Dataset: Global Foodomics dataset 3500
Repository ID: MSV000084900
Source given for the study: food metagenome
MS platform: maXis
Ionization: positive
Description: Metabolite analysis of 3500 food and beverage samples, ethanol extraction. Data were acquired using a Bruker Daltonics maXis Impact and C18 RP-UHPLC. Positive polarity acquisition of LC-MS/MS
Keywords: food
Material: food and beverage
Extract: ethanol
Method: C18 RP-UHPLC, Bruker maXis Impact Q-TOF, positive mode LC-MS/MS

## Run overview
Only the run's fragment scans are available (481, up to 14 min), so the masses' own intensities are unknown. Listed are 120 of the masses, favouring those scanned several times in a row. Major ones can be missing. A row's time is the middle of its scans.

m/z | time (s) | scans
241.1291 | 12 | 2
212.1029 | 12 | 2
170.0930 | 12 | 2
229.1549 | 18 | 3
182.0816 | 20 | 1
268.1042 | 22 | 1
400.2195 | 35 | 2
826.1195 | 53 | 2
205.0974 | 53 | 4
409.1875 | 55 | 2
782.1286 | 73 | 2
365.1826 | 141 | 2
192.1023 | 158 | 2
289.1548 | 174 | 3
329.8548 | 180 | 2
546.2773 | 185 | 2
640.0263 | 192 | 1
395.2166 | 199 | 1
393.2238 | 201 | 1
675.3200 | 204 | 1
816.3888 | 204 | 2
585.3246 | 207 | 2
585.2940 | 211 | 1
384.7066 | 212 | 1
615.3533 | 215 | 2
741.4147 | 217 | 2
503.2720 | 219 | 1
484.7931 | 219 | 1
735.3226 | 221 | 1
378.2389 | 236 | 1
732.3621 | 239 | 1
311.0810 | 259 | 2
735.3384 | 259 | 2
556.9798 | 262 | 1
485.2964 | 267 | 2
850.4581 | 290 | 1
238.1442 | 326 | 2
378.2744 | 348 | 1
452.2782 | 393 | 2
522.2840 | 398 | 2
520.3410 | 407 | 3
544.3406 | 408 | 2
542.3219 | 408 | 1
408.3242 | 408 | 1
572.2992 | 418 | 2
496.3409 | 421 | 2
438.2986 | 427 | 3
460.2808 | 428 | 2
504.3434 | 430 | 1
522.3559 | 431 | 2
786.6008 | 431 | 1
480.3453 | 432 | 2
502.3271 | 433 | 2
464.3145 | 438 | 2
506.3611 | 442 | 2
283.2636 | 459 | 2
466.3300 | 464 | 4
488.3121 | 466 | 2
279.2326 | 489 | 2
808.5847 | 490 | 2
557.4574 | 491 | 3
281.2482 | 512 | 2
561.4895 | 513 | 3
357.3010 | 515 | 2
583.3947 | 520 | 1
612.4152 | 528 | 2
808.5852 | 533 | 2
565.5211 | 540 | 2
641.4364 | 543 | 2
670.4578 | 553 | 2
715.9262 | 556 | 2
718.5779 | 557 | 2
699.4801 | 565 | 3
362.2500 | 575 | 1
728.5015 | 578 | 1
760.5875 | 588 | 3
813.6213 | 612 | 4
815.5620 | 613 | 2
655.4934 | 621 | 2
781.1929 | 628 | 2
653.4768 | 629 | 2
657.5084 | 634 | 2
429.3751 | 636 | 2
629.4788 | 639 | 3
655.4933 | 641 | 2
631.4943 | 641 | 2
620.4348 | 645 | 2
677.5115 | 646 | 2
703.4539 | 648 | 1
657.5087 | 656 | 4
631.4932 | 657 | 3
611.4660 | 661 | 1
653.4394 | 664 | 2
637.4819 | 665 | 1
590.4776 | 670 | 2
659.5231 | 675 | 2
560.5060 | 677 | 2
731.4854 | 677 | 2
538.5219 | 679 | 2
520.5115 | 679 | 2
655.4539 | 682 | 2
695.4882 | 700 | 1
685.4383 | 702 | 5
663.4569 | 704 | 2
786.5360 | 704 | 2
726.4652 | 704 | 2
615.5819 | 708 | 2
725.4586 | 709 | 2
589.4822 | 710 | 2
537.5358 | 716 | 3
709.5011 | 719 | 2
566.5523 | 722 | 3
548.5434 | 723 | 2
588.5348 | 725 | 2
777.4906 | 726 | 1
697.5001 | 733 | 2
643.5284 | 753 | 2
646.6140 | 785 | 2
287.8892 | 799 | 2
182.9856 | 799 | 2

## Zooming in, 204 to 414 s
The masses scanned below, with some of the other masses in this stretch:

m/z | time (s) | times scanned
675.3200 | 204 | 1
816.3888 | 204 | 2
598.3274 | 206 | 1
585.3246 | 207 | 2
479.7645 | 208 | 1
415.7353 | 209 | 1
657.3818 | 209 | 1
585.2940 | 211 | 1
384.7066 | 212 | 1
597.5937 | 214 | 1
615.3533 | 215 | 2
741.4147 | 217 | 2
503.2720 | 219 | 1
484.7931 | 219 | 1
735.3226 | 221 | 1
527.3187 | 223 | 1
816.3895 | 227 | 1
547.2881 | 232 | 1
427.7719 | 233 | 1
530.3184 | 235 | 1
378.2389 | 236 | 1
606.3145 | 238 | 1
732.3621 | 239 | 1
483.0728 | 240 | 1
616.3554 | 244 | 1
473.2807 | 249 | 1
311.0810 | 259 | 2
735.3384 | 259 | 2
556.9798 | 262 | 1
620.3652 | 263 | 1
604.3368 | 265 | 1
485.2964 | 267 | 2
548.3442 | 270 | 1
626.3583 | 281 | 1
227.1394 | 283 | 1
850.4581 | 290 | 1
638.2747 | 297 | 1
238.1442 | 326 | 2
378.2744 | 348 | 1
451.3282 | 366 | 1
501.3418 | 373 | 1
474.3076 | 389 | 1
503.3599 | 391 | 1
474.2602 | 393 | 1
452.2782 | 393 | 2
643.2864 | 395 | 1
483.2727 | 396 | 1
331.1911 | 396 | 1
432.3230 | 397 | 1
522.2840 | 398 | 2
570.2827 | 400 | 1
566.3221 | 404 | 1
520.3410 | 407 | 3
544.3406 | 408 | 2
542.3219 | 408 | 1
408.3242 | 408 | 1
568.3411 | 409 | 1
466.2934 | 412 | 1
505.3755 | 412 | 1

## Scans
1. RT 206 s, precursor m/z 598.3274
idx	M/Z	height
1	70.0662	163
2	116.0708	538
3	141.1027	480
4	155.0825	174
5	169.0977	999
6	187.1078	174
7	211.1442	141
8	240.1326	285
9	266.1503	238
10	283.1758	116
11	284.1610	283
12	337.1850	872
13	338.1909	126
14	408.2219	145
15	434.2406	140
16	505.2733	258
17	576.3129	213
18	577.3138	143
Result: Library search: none. No formula scored well. Fragments with one fitting formula: 169.0977 C8H13N2O2+, 155.0825 C7H11N2O2+, 141.1027 C7H13N2O+, 116.0708 C5H10NO2+.

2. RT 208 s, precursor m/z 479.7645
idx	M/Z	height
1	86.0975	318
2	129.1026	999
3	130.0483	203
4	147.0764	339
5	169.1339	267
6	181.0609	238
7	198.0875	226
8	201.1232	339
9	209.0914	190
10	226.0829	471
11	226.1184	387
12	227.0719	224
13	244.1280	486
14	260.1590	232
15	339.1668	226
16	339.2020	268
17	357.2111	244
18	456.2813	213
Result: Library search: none. No formula scored well. Fragments with one fitting formula: 129.1026 C6H13N2O+, 86.0975 C5H12N+. Possible markers: 86.0975 (leucine or isoleucine immonium).

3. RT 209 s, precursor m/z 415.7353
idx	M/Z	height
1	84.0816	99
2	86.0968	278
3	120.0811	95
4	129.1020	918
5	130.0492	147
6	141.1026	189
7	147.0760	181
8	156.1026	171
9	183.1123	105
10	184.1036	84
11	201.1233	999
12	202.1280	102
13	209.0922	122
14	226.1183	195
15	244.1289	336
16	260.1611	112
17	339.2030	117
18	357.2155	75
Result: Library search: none. No formula scored well. Fragments with one fitting formula: 156.1026 C8H14NO2+, 120.0811 C8H10N+, 86.0968 C5H12N+, 84.0816 C5H10N+.

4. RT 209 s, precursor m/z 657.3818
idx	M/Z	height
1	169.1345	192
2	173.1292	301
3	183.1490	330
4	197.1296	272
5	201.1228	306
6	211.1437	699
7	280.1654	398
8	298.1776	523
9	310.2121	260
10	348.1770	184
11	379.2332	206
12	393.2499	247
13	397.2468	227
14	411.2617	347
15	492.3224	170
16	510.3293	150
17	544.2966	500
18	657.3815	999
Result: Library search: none. No formula scored well. Fragments with one fitting formula: 173.1292 C8H17N2O2+, 169.1345 C9H17N2O+.

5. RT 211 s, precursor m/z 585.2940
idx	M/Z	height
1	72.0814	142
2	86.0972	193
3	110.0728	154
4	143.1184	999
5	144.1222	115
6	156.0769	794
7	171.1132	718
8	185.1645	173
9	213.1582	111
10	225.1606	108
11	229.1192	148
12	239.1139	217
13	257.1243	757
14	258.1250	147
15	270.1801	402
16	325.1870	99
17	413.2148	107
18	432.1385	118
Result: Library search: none. No formula scored well. Fragments with one fitting formula: 156.0769 C6H10N3O2+, 143.1184 C7H15N2O+, 86.0972 C5H12N+, 72.0814 C4H10N+. Possible markers: 86.0972 (leucine or isoleucine immonium).

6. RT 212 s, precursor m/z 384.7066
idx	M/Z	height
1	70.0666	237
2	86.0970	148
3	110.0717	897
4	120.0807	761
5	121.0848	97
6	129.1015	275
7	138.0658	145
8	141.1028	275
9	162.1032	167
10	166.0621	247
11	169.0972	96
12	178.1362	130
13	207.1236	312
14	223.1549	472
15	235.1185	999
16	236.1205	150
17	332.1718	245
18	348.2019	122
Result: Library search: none. No formula scored well. Fragments with one fitting formula: 162.1032 C9H12N3+, 141.1028 C7H13N2O+, 120.0807 C8H10N+, 110.0717 C5H8N3+, 86.0970 C5H12N+. Possible markers: 120.0807 (phenylalanine immonium), 110.0717 (histidine immonium).

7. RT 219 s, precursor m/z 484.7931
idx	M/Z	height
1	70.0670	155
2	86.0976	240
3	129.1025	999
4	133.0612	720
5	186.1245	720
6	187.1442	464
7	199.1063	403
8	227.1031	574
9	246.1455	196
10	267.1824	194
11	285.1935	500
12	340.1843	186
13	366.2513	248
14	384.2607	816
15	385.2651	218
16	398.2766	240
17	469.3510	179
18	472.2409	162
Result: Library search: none. No formula scored well. Fragments with one fitting formula: 129.1025 C6H13N2O+.

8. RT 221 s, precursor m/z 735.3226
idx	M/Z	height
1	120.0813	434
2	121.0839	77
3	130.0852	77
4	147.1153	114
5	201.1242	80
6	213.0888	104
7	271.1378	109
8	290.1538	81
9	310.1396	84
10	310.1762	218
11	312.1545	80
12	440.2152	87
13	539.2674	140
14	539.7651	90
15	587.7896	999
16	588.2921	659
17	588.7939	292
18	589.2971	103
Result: Likely formula C30H50N6O13S ([M+H]+, ion C30H51N6O13S+). A better scan would help confirm this. Confidence 0.85.
Peaks: 120.0813: C8H10N+; 201.1242: C9H17N2O3+; 312.1545: C18H22N3S+

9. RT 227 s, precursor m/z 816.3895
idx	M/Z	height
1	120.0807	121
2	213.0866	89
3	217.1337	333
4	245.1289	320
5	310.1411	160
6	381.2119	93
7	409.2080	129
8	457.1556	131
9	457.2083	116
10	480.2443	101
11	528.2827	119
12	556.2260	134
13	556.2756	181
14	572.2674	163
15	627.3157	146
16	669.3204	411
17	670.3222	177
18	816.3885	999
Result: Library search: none. No formula scored well. Fragments with one fitting formula: 120.0807 C8H10N+. Possible markers: 120.0807 (phenylalanine immonium).

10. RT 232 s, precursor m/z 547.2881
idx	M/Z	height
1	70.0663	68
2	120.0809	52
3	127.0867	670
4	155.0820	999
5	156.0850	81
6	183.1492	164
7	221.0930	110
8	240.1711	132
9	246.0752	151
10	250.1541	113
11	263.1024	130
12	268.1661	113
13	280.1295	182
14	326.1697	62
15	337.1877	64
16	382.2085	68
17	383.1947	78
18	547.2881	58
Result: Likely formula C26H38N6O7 ([M+H]+, ion C26H39N6O7+). Confidence 0.92.
Peaks: 70.0663: C4H8N+; 120.0809: C8H10N+; 127.0867: C6H11N2O+; 155.0820: C7H11N2O2+; 183.1492: C10H19N2O+; 221.0930: C11H13N2O3+; 240.1711: C12H22N3O2+; 263.1024: C11H13N5O3+•; 268.1661: C13H22N3O3+; 326.1697: C10H24N5O7+; 337.1877: C16H25N4O4+; 383.1947: C17H27N4O6+; 547.2881: C26H39N6O7+ (precursor)
Candidates for C26H38N6O7 [M+H]+, with the chance of each: CC(C)CC(NC(=O)C1CCCN1C(=O)CN)C(=O)NC(CC(N)=O)C(=O)NC(Cc1ccccc1)C(=O)O (in silico) (0.15); other (0.85)

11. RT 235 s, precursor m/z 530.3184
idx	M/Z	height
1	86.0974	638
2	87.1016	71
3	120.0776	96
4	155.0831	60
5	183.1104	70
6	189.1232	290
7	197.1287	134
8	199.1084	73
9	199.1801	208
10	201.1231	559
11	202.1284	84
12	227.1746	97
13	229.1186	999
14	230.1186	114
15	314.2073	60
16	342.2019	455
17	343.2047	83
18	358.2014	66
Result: Likely formula C24H43N5O8 ([M+H]+, ion C24H44N5O8+). Confidence 0.93.
Peaks: 86.0974: C5H12N+; 120.0776: C3H10N3O2+; 155.0831: C7H11N2O2+; 183.1104: C4H15N4O4+; 197.1287: C10H17N2O2+; 199.1084: C9H15N2O3+; 229.1186: C10H17N2O4+; 230.1186: C14H16NO2+; 358.2014: C21H28NO4+

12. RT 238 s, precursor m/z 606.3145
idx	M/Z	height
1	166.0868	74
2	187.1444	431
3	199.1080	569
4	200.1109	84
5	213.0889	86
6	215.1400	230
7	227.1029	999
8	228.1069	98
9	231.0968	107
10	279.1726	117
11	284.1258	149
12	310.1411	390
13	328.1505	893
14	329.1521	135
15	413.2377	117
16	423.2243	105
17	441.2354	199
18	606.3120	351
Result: Likely formula C29H43N5O9 ([M+H]+, ion C29H44N5O9+). Confidence 0.99. Likely class: Polypeptides.
Peaks: 166.0868: C9H12NO2+; 187.1444: C9H19N2O2+; 199.1080: C9H15N2O3+; 213.0889: C9H13N2O4+; 215.1400: C10H19N2O3+; 227.1029: C10H15N2O4+; 231.0968: C7H13N5O4+•; 279.1726: C15H23N2O3+; 284.1258: C12H18N3O5+; 310.1411: C14H20N3O5+; 328.1505: C14H22N3O6+; 423.2243: C20H31N4O6+; 441.2354: C20H33N4O7+; 606.3120: C29H44N5O9+ (precursor)
Candidates for C29H43N5O9 [M+H]+, with the chance of each: CCC(C)C(NC(=O)C(NC(=O)C(CCC(=O)O)NC(=O)C1CCCN1)C(C)O)C(=O)NC(Cc1ccccc1)C(=O)O (in silico) (0.11); CC(C)CC(NC(=O)C(NC(=O)C(CCC(=O)O)NC(=O)C1CCCN1)C(C)O)C(=O)NC(Cc1ccccc1)C(=O)O (in silico) (0.05); other (0.84)

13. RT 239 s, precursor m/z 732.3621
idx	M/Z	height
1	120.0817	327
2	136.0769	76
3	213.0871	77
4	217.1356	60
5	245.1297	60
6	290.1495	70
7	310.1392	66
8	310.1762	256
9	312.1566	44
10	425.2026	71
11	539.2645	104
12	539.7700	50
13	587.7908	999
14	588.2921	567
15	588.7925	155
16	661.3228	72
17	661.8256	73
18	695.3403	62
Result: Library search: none. No formula scored well. Fragments with one fitting formula: 136.0769 C8H10NO+, 120.0817 C8H10N+. Possible markers: 120.0817 (phenylalanine immonium).

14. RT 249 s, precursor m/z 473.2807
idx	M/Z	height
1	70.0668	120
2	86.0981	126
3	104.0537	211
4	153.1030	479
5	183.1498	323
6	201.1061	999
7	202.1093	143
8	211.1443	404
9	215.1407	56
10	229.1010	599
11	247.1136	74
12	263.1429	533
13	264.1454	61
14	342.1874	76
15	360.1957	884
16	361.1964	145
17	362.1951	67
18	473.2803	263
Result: Likely formula C22H40N4O5S ([M+H]+, ion C22H41N4O5S+). Confidence 0.99.
Peaks: 104.0537: C4H10NS+; 153.1030: C8H13N2O+; 183.1498: C10H19N2O+; 201.1061: C9H17N2OS+; 211.1443: C11H19N2O2+; 215.1407: C10H19N2O3+; 229.1010: C10H17N2O2S+; 247.1136: C18H15O+; 263.1429: C11H23N2O3S+; 360.1957: C16H30N3O4S+; 473.2803: C22H41N4O5S+ (precursor)
Candidates for C22H40N4O5S [M+H]+, with the chance of each: CCC(C)C(N)C(=O)N1CCCC1C(=O)NC(CCSC)C(=O)NC(CC(C)C)C(=O)O (in silico) (0.04); CCC(C)C(N)C(=O)N1CCCC1C(=O)NC(CCSC)C(=O)NC(C(=O)O)C(C)CC (in silico) (0.04); CCC(C)C(NC(=O)C(CCSC)NC(=O)C1CCCN1C(=O)C(N)CC(C)C)C(=O)O (in silico) (0.03); other (0.89)

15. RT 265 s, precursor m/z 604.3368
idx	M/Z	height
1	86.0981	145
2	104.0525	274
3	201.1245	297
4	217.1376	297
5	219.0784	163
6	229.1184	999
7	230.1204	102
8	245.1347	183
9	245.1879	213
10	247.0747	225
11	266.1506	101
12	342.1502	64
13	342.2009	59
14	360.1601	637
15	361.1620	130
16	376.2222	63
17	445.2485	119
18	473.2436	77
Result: Likely formula C27H49N5O8S ([M+H]+, ion C27H50N5O8S+). Confidence 0.89.
Peaks: 104.0525: C4H10NS+; 201.1245: C9H17N2O3+; 217.1376: C10H21N2OS+; 219.0784: C11H11N2O3+; 229.1184: C10H17N2O4+; 245.1879: C12H25N2O3+; 266.1506: C13H20N3O3+; 342.1502: C15H24N3O4S+; 342.2009: C11H28N5O7+; 360.1601: C15H26N3O5S+; 445.2485: C20H37N4O5S+; 473.2436: C21H37N4O6S+

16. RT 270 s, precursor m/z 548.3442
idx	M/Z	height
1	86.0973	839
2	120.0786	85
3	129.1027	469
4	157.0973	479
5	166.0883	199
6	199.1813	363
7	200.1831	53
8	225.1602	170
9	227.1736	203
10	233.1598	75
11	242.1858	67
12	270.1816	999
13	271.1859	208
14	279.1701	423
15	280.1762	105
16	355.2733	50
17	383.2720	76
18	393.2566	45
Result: Likely formula C28H45N5O6 ([M+H]+, ion C28H46N5O6+). Confidence 1.00.
Peaks: 86.0973: C5H12N+; 129.1027: C6H13N2O+; 157.0973: C7H13N2O2+; 199.1813: C11H23N2O+; 225.1602: C12H21N2O2+; 270.1816: C13H24N3O3+; 383.2720: C24H35N2O2+; 393.2566: C25H33N2O2+

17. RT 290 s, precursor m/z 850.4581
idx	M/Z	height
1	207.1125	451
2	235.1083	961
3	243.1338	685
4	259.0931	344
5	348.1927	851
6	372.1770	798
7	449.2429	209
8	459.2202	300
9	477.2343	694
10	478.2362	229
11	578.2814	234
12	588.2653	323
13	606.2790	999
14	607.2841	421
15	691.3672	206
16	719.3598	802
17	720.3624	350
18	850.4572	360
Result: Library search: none. No formula scored well.

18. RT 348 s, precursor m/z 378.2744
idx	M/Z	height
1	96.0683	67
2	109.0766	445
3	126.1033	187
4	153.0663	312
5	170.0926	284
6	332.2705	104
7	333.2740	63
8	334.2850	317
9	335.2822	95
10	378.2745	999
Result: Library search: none. No formula scored well. Mass differences fit CO2 to 334.2850, CH2O2 to 332.2705. Fragments with one fitting formula: 170.0926 C7H12N3O2+, 153.0663 C7H9N2O2+, 126.1033 C6H12N3+, 109.0766 C6H9N2+.

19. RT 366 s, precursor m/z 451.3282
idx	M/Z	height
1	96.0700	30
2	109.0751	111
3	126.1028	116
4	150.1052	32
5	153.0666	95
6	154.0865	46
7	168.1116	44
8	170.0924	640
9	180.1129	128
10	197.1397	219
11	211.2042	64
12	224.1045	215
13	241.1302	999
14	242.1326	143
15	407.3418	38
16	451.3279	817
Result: Likely formula C24H42N4O4 ([M+H]+, ion C24H43N4O4+). Confidence 0.97. Likely class: Carboxylic acids and derivatives.
Peaks: 126.1028: C6H12N3+; 153.0666: C7H9N2O2+; 154.0865: C8H12NO2+; 170.0924: C7H12N3O2+; 197.1397: C9H17N4O+; 224.1045: C10H14N3O3+; 241.1302: C10H17N4O3+; 451.3279: C24H43N4O4+ (precursor)
Candidates for C24H42N4O4 [M+H]+, with the chance of each: CCCCCCCCCCCCCC(=O)NCCC(=O)NC(Cc1cncn1C)C(=O)O (in silico) (0.22); other (0.78)

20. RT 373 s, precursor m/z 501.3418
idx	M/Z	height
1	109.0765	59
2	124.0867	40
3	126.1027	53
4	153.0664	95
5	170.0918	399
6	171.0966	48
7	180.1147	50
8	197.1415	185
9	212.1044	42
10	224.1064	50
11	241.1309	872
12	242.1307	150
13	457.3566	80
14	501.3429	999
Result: Likely formula C28H44N4O4 ([M+H]+, ion C28H45N4O4+). Confidence 0.97.
Peaks: 109.0765: C6H9N2+; 124.0867: C6H10N3+; 126.1027: C6H12N3+; 153.0664: C7H9N2O2+; 180.1147: C9H14N3O+; 212.1044: C9H14N3O3+; 241.1309: C10H17N4O3+; 242.1307: C14H16N3O+; 457.3566: C27H45N4O2+ (CO2 lost); 501.3429: C28H45N4O4+ (precursor)
Candidates for C28H44N4O4 [M+H]+, with the chance of each: CCC=CCC=CCC=CCCCCCCCC(=O)NCCC(=O)NC(Cc1cncn1C)C(=O)O (in silico) (0.23); other (0.77)

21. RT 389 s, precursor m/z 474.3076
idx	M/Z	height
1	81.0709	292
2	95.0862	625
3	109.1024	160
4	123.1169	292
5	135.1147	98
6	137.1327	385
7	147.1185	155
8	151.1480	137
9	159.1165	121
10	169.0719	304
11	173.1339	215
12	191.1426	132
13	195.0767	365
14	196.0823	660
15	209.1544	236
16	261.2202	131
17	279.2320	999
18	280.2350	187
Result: Tentative composition C24H44NO8+. This spectrum alone may not be enough to confirm it. Confidence 0.80.
Peaks: 81.0709: C6H9+; 95.0862: C7H11+; 109.1024: C8H13+; 123.1169: C9H15+; 137.1327: C10H17+; 147.1185: C11H15+; 151.1480: C11H19+; 169.0719: C5H13O6+; 173.1339: C13H17+; 196.0823: C6H14NO6+; 209.1544: C13H21O2+; 279.2320: C18H31O2+

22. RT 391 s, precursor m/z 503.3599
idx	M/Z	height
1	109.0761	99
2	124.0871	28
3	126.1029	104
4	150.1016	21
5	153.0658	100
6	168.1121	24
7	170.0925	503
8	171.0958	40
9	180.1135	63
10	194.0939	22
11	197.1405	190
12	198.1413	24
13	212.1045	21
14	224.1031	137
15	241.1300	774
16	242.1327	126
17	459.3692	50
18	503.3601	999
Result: Likely formula C28H46N4O4 ([M+H]+, ion C28H47N4O4+). Confidence 0.94.
Peaks: 109.0761: C6H9N2+; 126.1029: C6H12N3+; 153.0658: C7H9N2O2+; 170.0925: C7H12N3O2+; 180.1135: C9H14N3O+; 197.1405: C9H17N4O+; 224.1031: C10H14N3O3+; 241.1300: C10H17N4O3+; 503.3601: C28H47N4O4+ (precursor)
Candidates for C28H46N4O4 [M+H]+, with the chance of each: CCCCCC=CCC=CCCCCCCCC(=O)NCCC(=O)NC(Cc1cncn1C)C(=O)O (in silico) (0.22); other (0.78)

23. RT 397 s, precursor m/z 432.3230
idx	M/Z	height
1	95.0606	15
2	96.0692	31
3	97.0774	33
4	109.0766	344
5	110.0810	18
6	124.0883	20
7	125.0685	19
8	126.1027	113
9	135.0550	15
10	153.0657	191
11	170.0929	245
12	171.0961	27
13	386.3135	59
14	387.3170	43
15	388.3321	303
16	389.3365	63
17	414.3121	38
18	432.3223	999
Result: Likely formula C25H41N3O3 ([M+H]+, ion C25H42N3O3+). Confidence 0.98.
Peaks: 95.0606: C5H7N2+; 97.0774: C5H9N2+; 109.0766: C6H9N2+; 124.0883: C6H10N3+; 126.1027: C6H12N3+; 135.0550: C7H7N2O+; 153.0657: C7H9N2O2+; 170.0929: C7H12N3O2+; 414.3121: C25H40N3O2+ (H2O lost); 432.3223: C25H42N3O3+ (precursor)

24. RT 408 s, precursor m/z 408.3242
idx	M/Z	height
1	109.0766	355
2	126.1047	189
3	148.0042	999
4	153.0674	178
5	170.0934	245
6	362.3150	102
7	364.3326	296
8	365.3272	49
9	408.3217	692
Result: Likely formula C23H41N3O3 ([M+H]+, ion C23H42N3O3+). Confidence 0.94. Likely class: Carboxylic acids and derivatives.
Peaks: 109.0766: C6H9N2+; 153.0674: C7H9N2O2+; 170.0934: C7H12N3O2+; 364.3326: C22H42N3O+ (CO2 lost); 408.3217: C23H42N3O3+ (precursor)
Candidates for C23H41N3O3 [M+H]+, with the chance of each: CCCCCCCCCCCCCCCC(=O)NC(Cc1cncn1C)C(=O)O (in silico) (0.22); other (0.78)

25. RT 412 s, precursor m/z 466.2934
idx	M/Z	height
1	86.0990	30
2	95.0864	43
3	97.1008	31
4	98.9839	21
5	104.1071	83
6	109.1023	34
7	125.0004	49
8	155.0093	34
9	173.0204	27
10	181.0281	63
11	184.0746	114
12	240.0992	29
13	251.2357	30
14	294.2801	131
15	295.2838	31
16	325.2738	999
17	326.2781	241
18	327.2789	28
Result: The ion is C22H45NO7P+. Confidence 1.00. Likely class: Glycerophospholipids.
Peaks: 95.0864: C7H11+; 104.1071: C5H14NO+; 125.0004: C2H6O4P+; 184.0746: C5H15NO4P+; 294.2801: C19H36NO+; 325.2738: C20H37O3+

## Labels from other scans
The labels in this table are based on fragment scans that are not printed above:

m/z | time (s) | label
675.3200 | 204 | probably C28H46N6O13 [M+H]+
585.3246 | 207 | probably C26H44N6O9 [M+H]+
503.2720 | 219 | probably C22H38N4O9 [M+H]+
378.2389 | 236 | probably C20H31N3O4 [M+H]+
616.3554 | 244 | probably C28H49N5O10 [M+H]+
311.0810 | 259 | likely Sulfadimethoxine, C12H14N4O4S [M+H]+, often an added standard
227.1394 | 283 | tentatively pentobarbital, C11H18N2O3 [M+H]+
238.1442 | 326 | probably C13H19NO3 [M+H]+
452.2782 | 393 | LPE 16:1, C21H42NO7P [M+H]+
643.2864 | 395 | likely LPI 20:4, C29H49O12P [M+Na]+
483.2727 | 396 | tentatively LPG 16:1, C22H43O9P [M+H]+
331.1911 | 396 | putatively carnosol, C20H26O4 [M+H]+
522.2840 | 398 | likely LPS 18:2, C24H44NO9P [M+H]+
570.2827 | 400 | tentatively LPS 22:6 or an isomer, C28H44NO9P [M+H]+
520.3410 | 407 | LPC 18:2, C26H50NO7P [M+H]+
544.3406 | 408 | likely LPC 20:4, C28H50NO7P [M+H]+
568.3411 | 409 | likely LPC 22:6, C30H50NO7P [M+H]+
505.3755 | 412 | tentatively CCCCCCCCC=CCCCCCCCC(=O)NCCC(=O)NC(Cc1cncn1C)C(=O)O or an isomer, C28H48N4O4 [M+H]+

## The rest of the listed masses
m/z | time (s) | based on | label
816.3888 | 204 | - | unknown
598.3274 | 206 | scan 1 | unknown
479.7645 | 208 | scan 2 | unknown
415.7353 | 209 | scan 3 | unknown
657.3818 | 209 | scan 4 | unknown
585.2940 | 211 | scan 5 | unknown
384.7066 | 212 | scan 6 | unknown
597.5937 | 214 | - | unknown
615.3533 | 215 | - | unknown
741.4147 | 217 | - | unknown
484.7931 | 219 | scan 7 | unknown
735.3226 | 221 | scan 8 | probably C30H50N6O13S [M+H]+
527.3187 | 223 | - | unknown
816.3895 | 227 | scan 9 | unknown
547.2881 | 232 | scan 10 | probably C26H38N6O7 [M+H]+
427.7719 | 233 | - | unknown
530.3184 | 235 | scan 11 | probably C24H43N5O8 [M+H]+
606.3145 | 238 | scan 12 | probably C29H43N5O9 [M+H]+
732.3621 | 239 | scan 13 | unknown
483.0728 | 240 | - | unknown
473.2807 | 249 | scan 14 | probably C22H40N4O5S [M+H]+
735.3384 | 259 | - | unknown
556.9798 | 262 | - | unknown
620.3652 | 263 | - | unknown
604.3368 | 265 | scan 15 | probably C27H49N5O8S [M+H]+
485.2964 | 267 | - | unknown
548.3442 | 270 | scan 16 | probably C28H45N5O6 [M+H]+
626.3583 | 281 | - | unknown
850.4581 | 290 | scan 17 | unknown
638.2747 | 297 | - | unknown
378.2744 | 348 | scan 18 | unknown
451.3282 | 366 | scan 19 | probably C24H42N4O4 [M+H]+
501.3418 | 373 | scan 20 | probably C28H44N4O4 [M+H]+
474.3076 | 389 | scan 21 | tentatively C24H44NO8+
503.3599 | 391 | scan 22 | probably C28H46N4O4 [M+H]+
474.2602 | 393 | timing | probably [M+Na]+ of the molecule that gives 452.2782 (LPE 16:1)
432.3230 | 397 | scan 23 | probably C25H41N3O3 [M+H]+
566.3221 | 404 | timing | probably [M+Na]+ of the molecule that gives 544.3406 (likely LPC 20:4)
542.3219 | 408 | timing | probably [M+Na]+ of the molecule that gives 520.3410 (LPC 18:2)
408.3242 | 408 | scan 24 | probably C23H41N3O3 [M+H]+
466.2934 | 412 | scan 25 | C22H45NO7P+

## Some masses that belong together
- At 393 s, 2 masses probably come from one molecule, LPE 16:1 (C21H42NO7P): 452.2782 [M+H]+ and 474.2602 [M+Na]+.
- At 407 s, 2 masses probably come from one molecule, LPC 18:2 (C26H50NO7P): 520.3410 [M+H]+ and 542.3219 [M+Na]+.
- At 408 s, 2 masses probably come from one molecule, likely LPC 20:4 (C28H50NO7P): 544.3406 [M+H]+ and 566.3221 [M+Na]+.